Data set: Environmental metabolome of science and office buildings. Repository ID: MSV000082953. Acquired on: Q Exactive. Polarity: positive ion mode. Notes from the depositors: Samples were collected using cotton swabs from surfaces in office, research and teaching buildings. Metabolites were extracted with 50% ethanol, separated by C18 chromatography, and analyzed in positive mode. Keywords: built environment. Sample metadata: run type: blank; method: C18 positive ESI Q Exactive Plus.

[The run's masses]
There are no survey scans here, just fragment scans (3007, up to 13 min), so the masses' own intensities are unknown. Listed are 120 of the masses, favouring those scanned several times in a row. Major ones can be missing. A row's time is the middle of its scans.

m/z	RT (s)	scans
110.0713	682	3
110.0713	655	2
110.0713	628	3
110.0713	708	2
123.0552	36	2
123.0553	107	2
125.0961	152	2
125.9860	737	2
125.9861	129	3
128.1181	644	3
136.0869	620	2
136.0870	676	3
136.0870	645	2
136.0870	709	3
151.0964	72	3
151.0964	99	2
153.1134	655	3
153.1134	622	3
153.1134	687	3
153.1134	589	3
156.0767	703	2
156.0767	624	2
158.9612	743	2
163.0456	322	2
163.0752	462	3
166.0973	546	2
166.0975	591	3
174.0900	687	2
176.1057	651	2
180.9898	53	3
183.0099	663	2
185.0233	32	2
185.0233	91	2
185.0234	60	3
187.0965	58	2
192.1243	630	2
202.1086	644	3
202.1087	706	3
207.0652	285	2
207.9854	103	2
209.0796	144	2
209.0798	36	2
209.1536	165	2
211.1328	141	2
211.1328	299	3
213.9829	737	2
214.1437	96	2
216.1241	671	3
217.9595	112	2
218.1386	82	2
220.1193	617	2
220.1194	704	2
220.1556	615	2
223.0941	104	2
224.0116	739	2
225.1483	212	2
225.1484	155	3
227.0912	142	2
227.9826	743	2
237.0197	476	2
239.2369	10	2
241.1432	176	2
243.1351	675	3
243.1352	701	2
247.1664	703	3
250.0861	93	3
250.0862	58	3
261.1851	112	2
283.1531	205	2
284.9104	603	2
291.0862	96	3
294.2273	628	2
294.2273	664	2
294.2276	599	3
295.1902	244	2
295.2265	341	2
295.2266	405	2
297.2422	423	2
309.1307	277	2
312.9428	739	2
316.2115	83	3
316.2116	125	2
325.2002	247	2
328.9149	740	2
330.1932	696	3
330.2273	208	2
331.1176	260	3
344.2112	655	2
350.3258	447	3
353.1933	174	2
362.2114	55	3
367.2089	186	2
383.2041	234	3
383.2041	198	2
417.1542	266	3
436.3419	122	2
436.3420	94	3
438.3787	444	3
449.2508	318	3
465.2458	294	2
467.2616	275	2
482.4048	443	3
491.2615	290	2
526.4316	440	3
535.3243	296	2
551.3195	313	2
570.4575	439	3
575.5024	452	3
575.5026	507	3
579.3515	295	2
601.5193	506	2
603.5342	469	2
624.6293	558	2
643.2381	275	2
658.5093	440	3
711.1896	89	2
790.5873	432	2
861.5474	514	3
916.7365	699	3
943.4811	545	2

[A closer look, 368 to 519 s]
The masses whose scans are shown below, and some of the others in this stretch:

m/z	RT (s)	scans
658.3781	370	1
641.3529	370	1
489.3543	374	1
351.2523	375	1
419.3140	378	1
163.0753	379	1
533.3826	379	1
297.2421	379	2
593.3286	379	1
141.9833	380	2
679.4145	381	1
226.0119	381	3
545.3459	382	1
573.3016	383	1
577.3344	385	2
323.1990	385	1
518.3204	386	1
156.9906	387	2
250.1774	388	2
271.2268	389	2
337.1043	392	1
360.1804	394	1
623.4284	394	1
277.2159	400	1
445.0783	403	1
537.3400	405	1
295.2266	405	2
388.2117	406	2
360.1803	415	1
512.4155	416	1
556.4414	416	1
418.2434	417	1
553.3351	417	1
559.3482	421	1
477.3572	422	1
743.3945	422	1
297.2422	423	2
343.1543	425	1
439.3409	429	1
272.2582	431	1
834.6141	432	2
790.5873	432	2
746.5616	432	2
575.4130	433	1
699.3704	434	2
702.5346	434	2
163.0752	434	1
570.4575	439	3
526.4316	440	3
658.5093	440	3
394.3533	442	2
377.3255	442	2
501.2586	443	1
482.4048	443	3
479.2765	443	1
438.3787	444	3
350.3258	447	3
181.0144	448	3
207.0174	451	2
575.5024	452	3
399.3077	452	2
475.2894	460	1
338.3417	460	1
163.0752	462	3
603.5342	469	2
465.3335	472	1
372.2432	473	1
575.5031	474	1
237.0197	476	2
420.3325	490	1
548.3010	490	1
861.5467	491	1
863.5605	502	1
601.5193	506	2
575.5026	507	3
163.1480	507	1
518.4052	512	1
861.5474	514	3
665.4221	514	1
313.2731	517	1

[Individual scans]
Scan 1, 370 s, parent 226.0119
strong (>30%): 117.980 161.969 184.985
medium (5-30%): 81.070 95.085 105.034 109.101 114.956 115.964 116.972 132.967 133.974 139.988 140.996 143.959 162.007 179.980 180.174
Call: Reads as inorganic or metal-containing ion.

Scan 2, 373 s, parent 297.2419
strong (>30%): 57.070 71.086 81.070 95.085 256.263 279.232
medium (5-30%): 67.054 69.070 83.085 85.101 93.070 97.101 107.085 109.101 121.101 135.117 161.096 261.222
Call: Composition C18H33O3+; not identified further.
Fragment ions:
  57.070: C4H9+
  67.054: C5H7+
  69.070: C5H9+
  71.086: C5H11+
  81.070: C6H9+
  83.085: C6H11+
  85.101: C6H13+
  93.070: C7H9+
  95.085: C7H11+
  97.101: C7H13+
  107.085: C8H11+
  109.101: C8H13+
  135.117: C10H15+
  161.096: C11H13O+
  261.222: C18H29O+
  279.232: C18H31O2+

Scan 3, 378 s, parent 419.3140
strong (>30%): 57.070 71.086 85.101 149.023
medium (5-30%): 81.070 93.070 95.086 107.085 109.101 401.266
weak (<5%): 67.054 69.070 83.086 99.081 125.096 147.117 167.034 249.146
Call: Ion C26H43O4+, likely [M+H]+ of C26H42O4; structure open.
Fragment ions:
  57.070: C4H9+
  71.086: C5H11+
  81.070: C6H9+
  85.101: C6H13+
  93.070: C7H9+
  95.086: C7H11+
  107.085: C8H11+
  109.101: C8H13+
  149.023: C8H5O3+

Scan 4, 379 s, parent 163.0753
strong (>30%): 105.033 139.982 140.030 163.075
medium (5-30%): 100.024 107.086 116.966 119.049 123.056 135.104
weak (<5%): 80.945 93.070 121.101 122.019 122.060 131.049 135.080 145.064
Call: Ion formula probably C10H11O2+.

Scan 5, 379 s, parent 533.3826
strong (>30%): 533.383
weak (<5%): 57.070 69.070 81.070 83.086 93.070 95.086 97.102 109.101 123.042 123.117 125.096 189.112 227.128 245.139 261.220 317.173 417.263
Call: Ion formula probably C30H54NaO6+. This scan alone may not settle the call.
Fragment ions:
  57.070: C4H9+
  69.070: C5H9+
  81.070: C6H9+
  83.086: C6H11+
  93.070: C7H9+
  95.086: C7H11+
  97.102: C7H13+
  109.101: C8H13+
  123.042: C5H8NaO2+
  123.117: C9H15+
  125.096: C8H13O+
  189.112: C9H17O4+
  227.128: C12H19O4+
  245.139: C12H21O5+
  261.220: C18H29O+
  317.173: C17H26NaO4+
  533.383: C30H54NaO6+ precursor

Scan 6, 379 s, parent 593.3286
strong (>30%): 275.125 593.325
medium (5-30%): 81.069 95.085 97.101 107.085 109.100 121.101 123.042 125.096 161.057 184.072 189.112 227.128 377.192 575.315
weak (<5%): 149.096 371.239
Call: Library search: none. No formula scored well. Small ions: 149.096 C10H13O+, 125.096 C8H13O+, 97.101 C7H13+, 95.085 C7H11+, 81.069 C6H9+.

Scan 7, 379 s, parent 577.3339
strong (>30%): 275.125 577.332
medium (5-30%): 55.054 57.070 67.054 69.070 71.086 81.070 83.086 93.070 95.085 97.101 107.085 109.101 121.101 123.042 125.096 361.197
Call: Ion C30H50NaO9+, likely [M+Na]+ of C30H50O9; structure open.
Fragment ions:
  55.054: C4H7+
  57.070: C4H9+
  67.054: C5H7+
  69.070: C5H9+
  71.086: C5H11+
  81.070: C6H9+
  83.086: C6H11+
  93.070: C7H9+
  95.085: C7H11+
  97.101: C7H13+
  107.085: C8H11+
  109.101: C8H13+
  123.042: C5H8NaO2+
  125.096: C8H13O+
  275.125: C14H20NaO4+
  361.197: C19H30NaO5+
  577.332: C30H50NaO9+ precursor

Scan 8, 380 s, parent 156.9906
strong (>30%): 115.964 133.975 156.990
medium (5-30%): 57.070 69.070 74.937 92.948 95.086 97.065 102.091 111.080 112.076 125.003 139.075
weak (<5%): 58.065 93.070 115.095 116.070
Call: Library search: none. No formula scored well.

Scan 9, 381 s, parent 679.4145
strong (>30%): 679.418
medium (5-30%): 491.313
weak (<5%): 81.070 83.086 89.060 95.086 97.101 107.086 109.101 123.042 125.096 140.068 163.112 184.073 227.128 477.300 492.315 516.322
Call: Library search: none. No formula scored well. Small ions: 163.112 C11H15O+, 125.096 C8H13O+, 109.101 C8H13+, 107.086 C8H11+, 97.101 C7H13+, 95.086 C7H11+, 89.060 C4H9O2+, 83.086 C6H11+, 81.070 C6H9+.

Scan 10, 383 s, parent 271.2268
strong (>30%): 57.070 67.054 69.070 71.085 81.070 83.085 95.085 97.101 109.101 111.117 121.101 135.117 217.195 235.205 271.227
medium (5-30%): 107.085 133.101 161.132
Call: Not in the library, but it fragments like 12-Hydroxy lauric acid (O=C(O)CCCCCCCCCCCO) offset by +54.0470 = +C4H6. (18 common, 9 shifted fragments) Likely C16H30O3, observed as [M+H]+. The formula is firmer than the structure.
Fragment ions:
  57.070: C4H9+
  67.054: C5H7+
  69.070: C5H9+
  71.085: C5H11+
  81.070: C6H9+
  83.085: C6H11+
  95.085: C7H11+
  97.101: C7H13+
  107.085: C8H11+
  109.101: C8H13+
  111.117: C8H15+
  133.101: C10H13+
  135.117: C10H15+
  217.195: C16H25+
  235.205: C16H27O+
  271.227: C16H31O3+ precursor

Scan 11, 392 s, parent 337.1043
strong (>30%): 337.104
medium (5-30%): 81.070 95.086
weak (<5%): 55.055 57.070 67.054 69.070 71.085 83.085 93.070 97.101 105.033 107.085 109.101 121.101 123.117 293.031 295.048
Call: Ion C18H18NaO5+, likely [M+Na]+ of C18H18O5; structure open.
Fragment ions:
  55.055: C4H7+
  57.070: C4H9+
  67.054: C5H7+
  69.070: C5H9+
  71.085: C5H11+
  81.070: C6H9+
  83.085: C6H11+
  93.070: C7H9+
  95.086: C7H11+
  97.101: C7H13+
  105.033: C7H5O+
  107.085: C8H11+
  109.101: C8H13+
  337.104: C18H18NaO5+ precursor

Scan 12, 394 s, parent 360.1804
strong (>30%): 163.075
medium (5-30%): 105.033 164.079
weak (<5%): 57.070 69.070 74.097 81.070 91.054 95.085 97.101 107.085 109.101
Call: Composition C20H26NO5+; not identified further.
Fragment ions:
  105.033: C7H5O+
  163.075: C10H11O2+

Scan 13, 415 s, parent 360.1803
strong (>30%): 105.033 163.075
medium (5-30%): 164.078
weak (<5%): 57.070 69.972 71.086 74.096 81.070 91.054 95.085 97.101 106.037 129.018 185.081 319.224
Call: Composition C20H26NO5+; not identified further.
Fragment ions:
  105.033: C7H5O+
  129.018: C5H5O4+
  163.075: C10H11O2+

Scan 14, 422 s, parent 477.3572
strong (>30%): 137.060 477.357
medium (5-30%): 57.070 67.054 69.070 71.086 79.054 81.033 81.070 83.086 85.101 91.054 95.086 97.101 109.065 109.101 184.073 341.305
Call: The ion is best explained as C29H49O5+.
Fragment ions:
  57.070: C4H9+
  67.054: C5H7+
  69.070: C5H9+
  71.086: C5H11+
  79.054: C6H7+
  81.033: C5H5O+
  81.070: C6H9+
  83.086: C6H11+
  85.101: C6H13+
  91.054: C7H7+
  95.086: C7H11+
  97.101: C7H13+
  109.065: C7H9O+
  109.101: C8H13+
  137.060: C8H9O2+
  341.305: C21H41O3+
  477.357: C29H49O5+ precursor

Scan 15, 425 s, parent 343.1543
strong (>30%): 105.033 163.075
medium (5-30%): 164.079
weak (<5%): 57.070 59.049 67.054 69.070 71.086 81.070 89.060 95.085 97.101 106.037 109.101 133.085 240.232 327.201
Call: Composition C20H23O5+; not identified further.
Fragment ions:
  95.085: C7H11+
  105.033: C7H5O+
  163.075: C10H11O2+

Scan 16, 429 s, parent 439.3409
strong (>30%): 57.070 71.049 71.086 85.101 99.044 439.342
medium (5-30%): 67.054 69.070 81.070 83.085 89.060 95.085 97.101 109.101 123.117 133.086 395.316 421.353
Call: Composition C26H47O5+; not identified further.
Fragment ions:
  57.070: C4H9+
  67.054: C5H7+
  69.070: C5H9+
  71.049: C4H7O+
  71.086: C5H11+
  81.070: C6H9+
  83.085: C6H11+
  85.101: C6H13+
  95.085: C7H11+
  97.101: C7H13+
  99.044: C5H7O2+
  109.101: C8H13+
  123.117: C9H15+
  395.316: C24H43O4+
  439.342: C26H47O5+ precursor

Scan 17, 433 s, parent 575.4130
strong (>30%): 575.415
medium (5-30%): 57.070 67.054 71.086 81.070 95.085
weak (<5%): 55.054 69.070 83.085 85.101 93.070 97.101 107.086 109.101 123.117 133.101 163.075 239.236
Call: Ion C29H60NaO9+, likely [M+Na]+ of C29H60O9; structure open. Another ion of the same compound would help confirm this.
Fragment ions:
  55.054: C4H7+
  57.070: C4H9+
  67.054: C5H7+
  69.070: C5H9+
  71.086: C5H11+
  81.070: C6H9+
  83.085: C6H11+
  85.101: C6H13+
  93.070: C7H9+
  95.085: C7H11+
  97.101: C7H13+
  107.086: C8H11+
  109.101: C8H13+
  123.117: C9H15+
  133.101: C10H13+
  163.075: C10H11O2+
  239.236: C16H31O+
  575.415: C29H60NaO9+ precursor

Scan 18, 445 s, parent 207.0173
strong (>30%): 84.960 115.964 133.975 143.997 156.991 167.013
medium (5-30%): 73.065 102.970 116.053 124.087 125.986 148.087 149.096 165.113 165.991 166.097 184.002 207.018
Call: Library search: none. No formula scored well.

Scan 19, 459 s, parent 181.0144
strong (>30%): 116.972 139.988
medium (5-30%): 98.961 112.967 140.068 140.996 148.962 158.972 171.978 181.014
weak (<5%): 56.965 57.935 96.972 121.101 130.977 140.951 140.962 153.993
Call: Reads as inorganic or metal-containing ion.

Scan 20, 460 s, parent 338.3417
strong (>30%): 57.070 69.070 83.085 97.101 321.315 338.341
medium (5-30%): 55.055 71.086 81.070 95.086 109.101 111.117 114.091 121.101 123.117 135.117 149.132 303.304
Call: Ion C22H44NO+, likely [M+H]+ of C22H43NO; structure open.
Fragment ions:
  55.055: C4H7+
  57.070: C4H9+
  69.070: C5H9+
  71.086: C5H11+
  81.070: C6H9+
  83.085: C6H11+
  95.086: C7H11+
  97.101: C7H13+
  109.101: C8H13+
  111.117: C8H15+
  114.091: C6H12NO+
  123.117: C9H15+
  135.117: C10H15+
  149.132: C11H17+
  303.304: C22H39+
  321.315: C22H41O+
  338.341: C22H44NO+ precursor

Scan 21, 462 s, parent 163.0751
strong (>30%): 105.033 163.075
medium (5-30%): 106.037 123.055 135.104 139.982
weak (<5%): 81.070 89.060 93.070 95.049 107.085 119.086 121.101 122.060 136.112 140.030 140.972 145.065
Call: Composition C10H11O2+; not identified further.
Fragment ions:
  105.033: C7H5O+
  107.085: C8H11+
  163.075: C10H11O2+ precursor
Chance of each structure for C10H10O2 [M+H]+:
  Allyl benzoate, C=CCOC(=O)c1ccccc1 48%
  Benzoylacetone, CC(=O)CC(=O)c1ccccc1 17%
  something else 35%

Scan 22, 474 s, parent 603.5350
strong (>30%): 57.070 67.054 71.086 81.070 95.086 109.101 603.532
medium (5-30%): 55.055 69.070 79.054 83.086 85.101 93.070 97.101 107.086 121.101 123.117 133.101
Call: Ion C39H71O4+, likely [M+H-H2O]+ of C39H72O5; structure open. Likely class: Glycerolipids.
Fragment ions:
  55.055: C4H7+
  57.070: C4H9+
  67.054: C5H7+
  69.070: C5H9+
  71.086: C5H11+
  79.054: C6H7+
  81.070: C6H9+
  83.086: C6H11+
  85.101: C6H13+
  93.070: C7H9+
  95.086: C7H11+
  97.101: C7H13+
  107.086: C8H11+
  109.101: C8H13+
  123.117: C9H15+
  133.101: C10H13+
  603.532: C39H71O4+ precursor

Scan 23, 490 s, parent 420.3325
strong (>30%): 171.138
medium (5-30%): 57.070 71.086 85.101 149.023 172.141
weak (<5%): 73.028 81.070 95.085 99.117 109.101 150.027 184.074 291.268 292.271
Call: Ion C22H46NO6+, likely [M+NH4]+ of C22H42O6; structure open.
Fragment ions:
  57.070: C4H9+
  71.086: C5H11+
  85.101: C6H13+
  171.138: C10H19O2+
Chance of each structure for C22H42O6 [M+NH4]+:
  Triethylene glycol bis(2-ethylhexanoate), CCCCC(CC)C(=O)OCCOCCOCCOC(=O)C(CC)CCCC 44%
  something else 56%

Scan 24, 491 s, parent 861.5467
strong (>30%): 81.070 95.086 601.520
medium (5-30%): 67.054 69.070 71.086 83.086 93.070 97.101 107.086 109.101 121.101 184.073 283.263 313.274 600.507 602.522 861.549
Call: Ion C45H82O13P+, likely [M+H]+ of C45H81O13P; structure open.
Fragment ions:
  67.054: C5H7+
  69.070: C5H9+
  71.086: C5H11+
  81.070: C6H9+
  83.086: C6H11+
  93.070: C7H9+
  95.086: C7H11+
  97.101: C7H13+
  107.086: C8H11+
  109.101: C8H13+
  283.263: C18H35O2+
  313.274: C19H37O3+
  601.520: C39H69O4+
  861.549: C45H82O13P+ precursor

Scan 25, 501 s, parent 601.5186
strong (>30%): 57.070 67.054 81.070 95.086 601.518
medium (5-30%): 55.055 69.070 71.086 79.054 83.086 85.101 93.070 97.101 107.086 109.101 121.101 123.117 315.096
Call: Composition C39H69O4+; not identified further.
Fragment ions:
  55.055: C4H7+
  57.070: C4H9+
  67.054: C5H7+
  69.070: C5H9+
  71.086: C5H11+
  79.054: C6H7+
  81.070: C6H9+
  83.086: C6H11+
  85.101: C6H13+
  93.070: C7H9+
  95.086: C7H11+
  97.101: C7H13+
  107.086: C8H11+
  109.101: C8H13+
  123.117: C9H15+
  601.518: C39H69O4+ precursor

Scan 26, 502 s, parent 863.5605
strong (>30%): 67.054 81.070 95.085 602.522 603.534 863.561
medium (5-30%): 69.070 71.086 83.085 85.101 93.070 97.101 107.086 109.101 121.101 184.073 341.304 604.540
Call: Ion C45H84O13P+, likely [M+H]+ of C45H83O13P; structure open.
Fragment ions:
  67.054: C5H7+
  69.070: C5H9+
  71.086: C5H11+
  81.070: C6H9+
  83.085: C6H11+
  85.101: C6H13+
  93.070: C7H9+
  95.085: C7H11+
  97.101: C7H13+
  107.086: C8H11+
  109.101: C8H13+
  341.304: C21H41O3+
  603.534: C39H71O4+
  863.561: C45H84O13P+ precursor

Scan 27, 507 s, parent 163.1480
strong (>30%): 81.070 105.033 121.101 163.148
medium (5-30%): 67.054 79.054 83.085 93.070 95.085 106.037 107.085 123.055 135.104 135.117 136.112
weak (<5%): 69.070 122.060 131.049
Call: Composition C12H19+; not identified further.
Fragment ions:
  67.054: C5H7+
  69.070: C5H9+
  79.054: C6H7+
  81.070: C6H9+
  83.085: C6H11+
  93.070: C7H9+
  95.085: C7H11+
  107.085: C8H11+
  135.117: C10H15+
  163.148: C12H19+ precursor

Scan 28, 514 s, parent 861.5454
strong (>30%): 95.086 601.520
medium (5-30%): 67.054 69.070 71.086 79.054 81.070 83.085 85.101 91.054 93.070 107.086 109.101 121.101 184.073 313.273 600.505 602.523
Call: Ion C45H82O13P+, likely [M+H]+ of C45H81O13P; structure open. Likely class: Glycerophospholipids.
Fragment ions:
  67.054: C5H7+
  69.070: C5H9+
  71.086: C5H11+
  79.054: C6H7+
  81.070: C6H9+
  83.085: C6H11+
  85.101: C6H13+
  91.054: C7H7+
  93.070: C7H9+
  95.086: C7H11+
  107.086: C8H11+
  109.101: C8H13+
  313.273: C19H37O3+
  601.520: C39H69O4+

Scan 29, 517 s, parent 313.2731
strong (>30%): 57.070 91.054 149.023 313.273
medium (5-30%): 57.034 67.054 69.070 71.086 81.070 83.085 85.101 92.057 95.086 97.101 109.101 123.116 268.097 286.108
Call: Tentatively the lipid MG 16:0 (C19H38O4, [M+H-H2O]+).
Fragment ions:
  57.034: C3H5O+
  57.070: C4H9+
  67.054: C5H7+
  69.070: C5H9+
  71.086: C5H11+
  81.070: C6H9+
  83.085: C6H11+
  85.101: C6H13+
  91.054: C7H7+
  95.086: C7H11+
  97.101: C7H13+
  109.101: C8H13+
  123.116: C9H15+
  313.273: C19H37O3+ precursor

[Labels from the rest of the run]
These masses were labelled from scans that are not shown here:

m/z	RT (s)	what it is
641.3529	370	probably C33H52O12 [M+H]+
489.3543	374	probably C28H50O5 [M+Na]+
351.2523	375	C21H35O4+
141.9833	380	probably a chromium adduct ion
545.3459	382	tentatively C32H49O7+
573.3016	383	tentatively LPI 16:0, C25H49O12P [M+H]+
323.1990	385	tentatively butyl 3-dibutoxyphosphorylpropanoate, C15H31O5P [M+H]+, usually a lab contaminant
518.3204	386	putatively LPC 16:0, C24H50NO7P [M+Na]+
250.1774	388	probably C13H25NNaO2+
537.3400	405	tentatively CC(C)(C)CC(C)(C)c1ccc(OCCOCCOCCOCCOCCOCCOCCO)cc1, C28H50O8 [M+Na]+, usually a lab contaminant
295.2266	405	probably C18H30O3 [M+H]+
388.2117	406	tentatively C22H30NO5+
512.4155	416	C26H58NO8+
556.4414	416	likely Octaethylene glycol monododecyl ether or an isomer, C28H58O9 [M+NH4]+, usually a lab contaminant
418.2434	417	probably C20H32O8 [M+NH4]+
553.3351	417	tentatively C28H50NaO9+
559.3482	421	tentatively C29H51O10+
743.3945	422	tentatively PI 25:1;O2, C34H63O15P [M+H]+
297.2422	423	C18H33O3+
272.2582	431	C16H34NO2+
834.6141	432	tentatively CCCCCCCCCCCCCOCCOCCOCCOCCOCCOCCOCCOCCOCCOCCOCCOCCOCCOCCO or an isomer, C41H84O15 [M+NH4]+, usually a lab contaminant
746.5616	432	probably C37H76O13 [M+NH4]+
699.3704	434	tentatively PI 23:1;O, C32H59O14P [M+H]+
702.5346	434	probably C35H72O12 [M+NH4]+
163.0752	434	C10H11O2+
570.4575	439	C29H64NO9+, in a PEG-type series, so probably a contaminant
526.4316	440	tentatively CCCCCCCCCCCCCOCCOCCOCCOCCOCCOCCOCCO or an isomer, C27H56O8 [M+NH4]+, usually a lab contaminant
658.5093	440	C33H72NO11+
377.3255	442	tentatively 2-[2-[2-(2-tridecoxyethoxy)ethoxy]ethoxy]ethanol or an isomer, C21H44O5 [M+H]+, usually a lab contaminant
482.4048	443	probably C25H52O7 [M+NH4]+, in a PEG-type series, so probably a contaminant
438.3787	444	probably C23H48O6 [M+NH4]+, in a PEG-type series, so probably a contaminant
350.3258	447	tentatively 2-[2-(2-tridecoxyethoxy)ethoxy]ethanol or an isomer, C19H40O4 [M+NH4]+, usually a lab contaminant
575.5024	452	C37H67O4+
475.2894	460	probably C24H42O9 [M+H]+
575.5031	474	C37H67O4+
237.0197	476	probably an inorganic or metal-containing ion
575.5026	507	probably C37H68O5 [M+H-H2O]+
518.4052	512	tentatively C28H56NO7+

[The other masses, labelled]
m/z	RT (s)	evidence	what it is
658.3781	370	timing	probably [M+NH4]+ of the molecule that gives 641.3529 (C33H52O12)
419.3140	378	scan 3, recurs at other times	probably C26H42O4 [M+H]+ (perhaps background, or a peak's tail)
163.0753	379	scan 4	tentatively C10H11O2+
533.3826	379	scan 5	tentatively C30H54NaO6+
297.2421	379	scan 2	C18H33O3+
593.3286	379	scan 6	not assigned
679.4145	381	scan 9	not assigned
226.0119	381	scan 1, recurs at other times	probably an inorganic or metal-containing ion (perhaps background, or a peak's tail)
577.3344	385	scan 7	probably C30H50O9 [M+Na]+
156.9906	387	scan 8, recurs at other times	not assigned (perhaps background, or a peak's tail)
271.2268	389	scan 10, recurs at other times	probably C16H30O3 [M+H]+ (perhaps background, or a peak's tail)
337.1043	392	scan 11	probably C18H18O5 [M+Na]+
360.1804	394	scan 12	C20H26NO5+
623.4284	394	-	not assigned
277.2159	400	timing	probably [M+H-H2O]+ of the molecule that gives 295.2266 (C18H30O3)
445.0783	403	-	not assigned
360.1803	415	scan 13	C20H26NO5+
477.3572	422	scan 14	C29H49O5+
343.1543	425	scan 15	C20H23O5+
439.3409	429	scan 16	C26H47O5+
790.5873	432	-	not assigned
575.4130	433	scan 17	probably C29H60O9 [M+Na]+
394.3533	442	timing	probably [M+NH4]+ of the molecule that gives 377.3255 (C21H44O5), usually a lab contaminant
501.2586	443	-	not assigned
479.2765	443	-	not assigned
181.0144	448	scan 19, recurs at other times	probably an inorganic or metal-containing ion (perhaps background, or a peak's tail)
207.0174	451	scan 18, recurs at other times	not assigned (perhaps background, or a peak's tail)
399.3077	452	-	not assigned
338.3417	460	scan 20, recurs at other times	probably C22H43NO [M+H]+ (perhaps background, or a peak's tail)
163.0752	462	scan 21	C10H11O2+
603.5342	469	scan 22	probably C39H72O5 [M+H-H2O]+
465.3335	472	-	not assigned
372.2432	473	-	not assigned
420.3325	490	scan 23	probably C22H42O6 [M+NH4]+
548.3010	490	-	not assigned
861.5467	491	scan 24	probably C45H81O13P [M+H]+
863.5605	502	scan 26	probably C45H83O13P [M+H]+
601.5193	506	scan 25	C39H69O4+
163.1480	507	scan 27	C12H19+
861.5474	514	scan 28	probably C45H81O13P [M+H]+
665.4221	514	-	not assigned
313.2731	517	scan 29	tentatively MG 16:0, C19H38O4 [M+H-H2O]+

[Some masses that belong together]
- At 370 s, 2 masses probably come from one molecule, C33H52O12: 641.3529 [M+H]+ and 658.3781 [M+NH4]+.
- At 405 s, 2 masses probably come from one molecule, C18H30O3: 295.2266 [M+H]+ and 277.2159 [M+H-H2O]+.
- At 442 s, 2 masses probably come from one molecule, tentatively 2-[2-[2-(2-tridecoxyethoxy)ethoxy]ethoxy]ethanol or an isomer (C21H44O5), usually a lab contaminant: 377.3255 [M+H]+ and 394.3533 [M+NH4]+.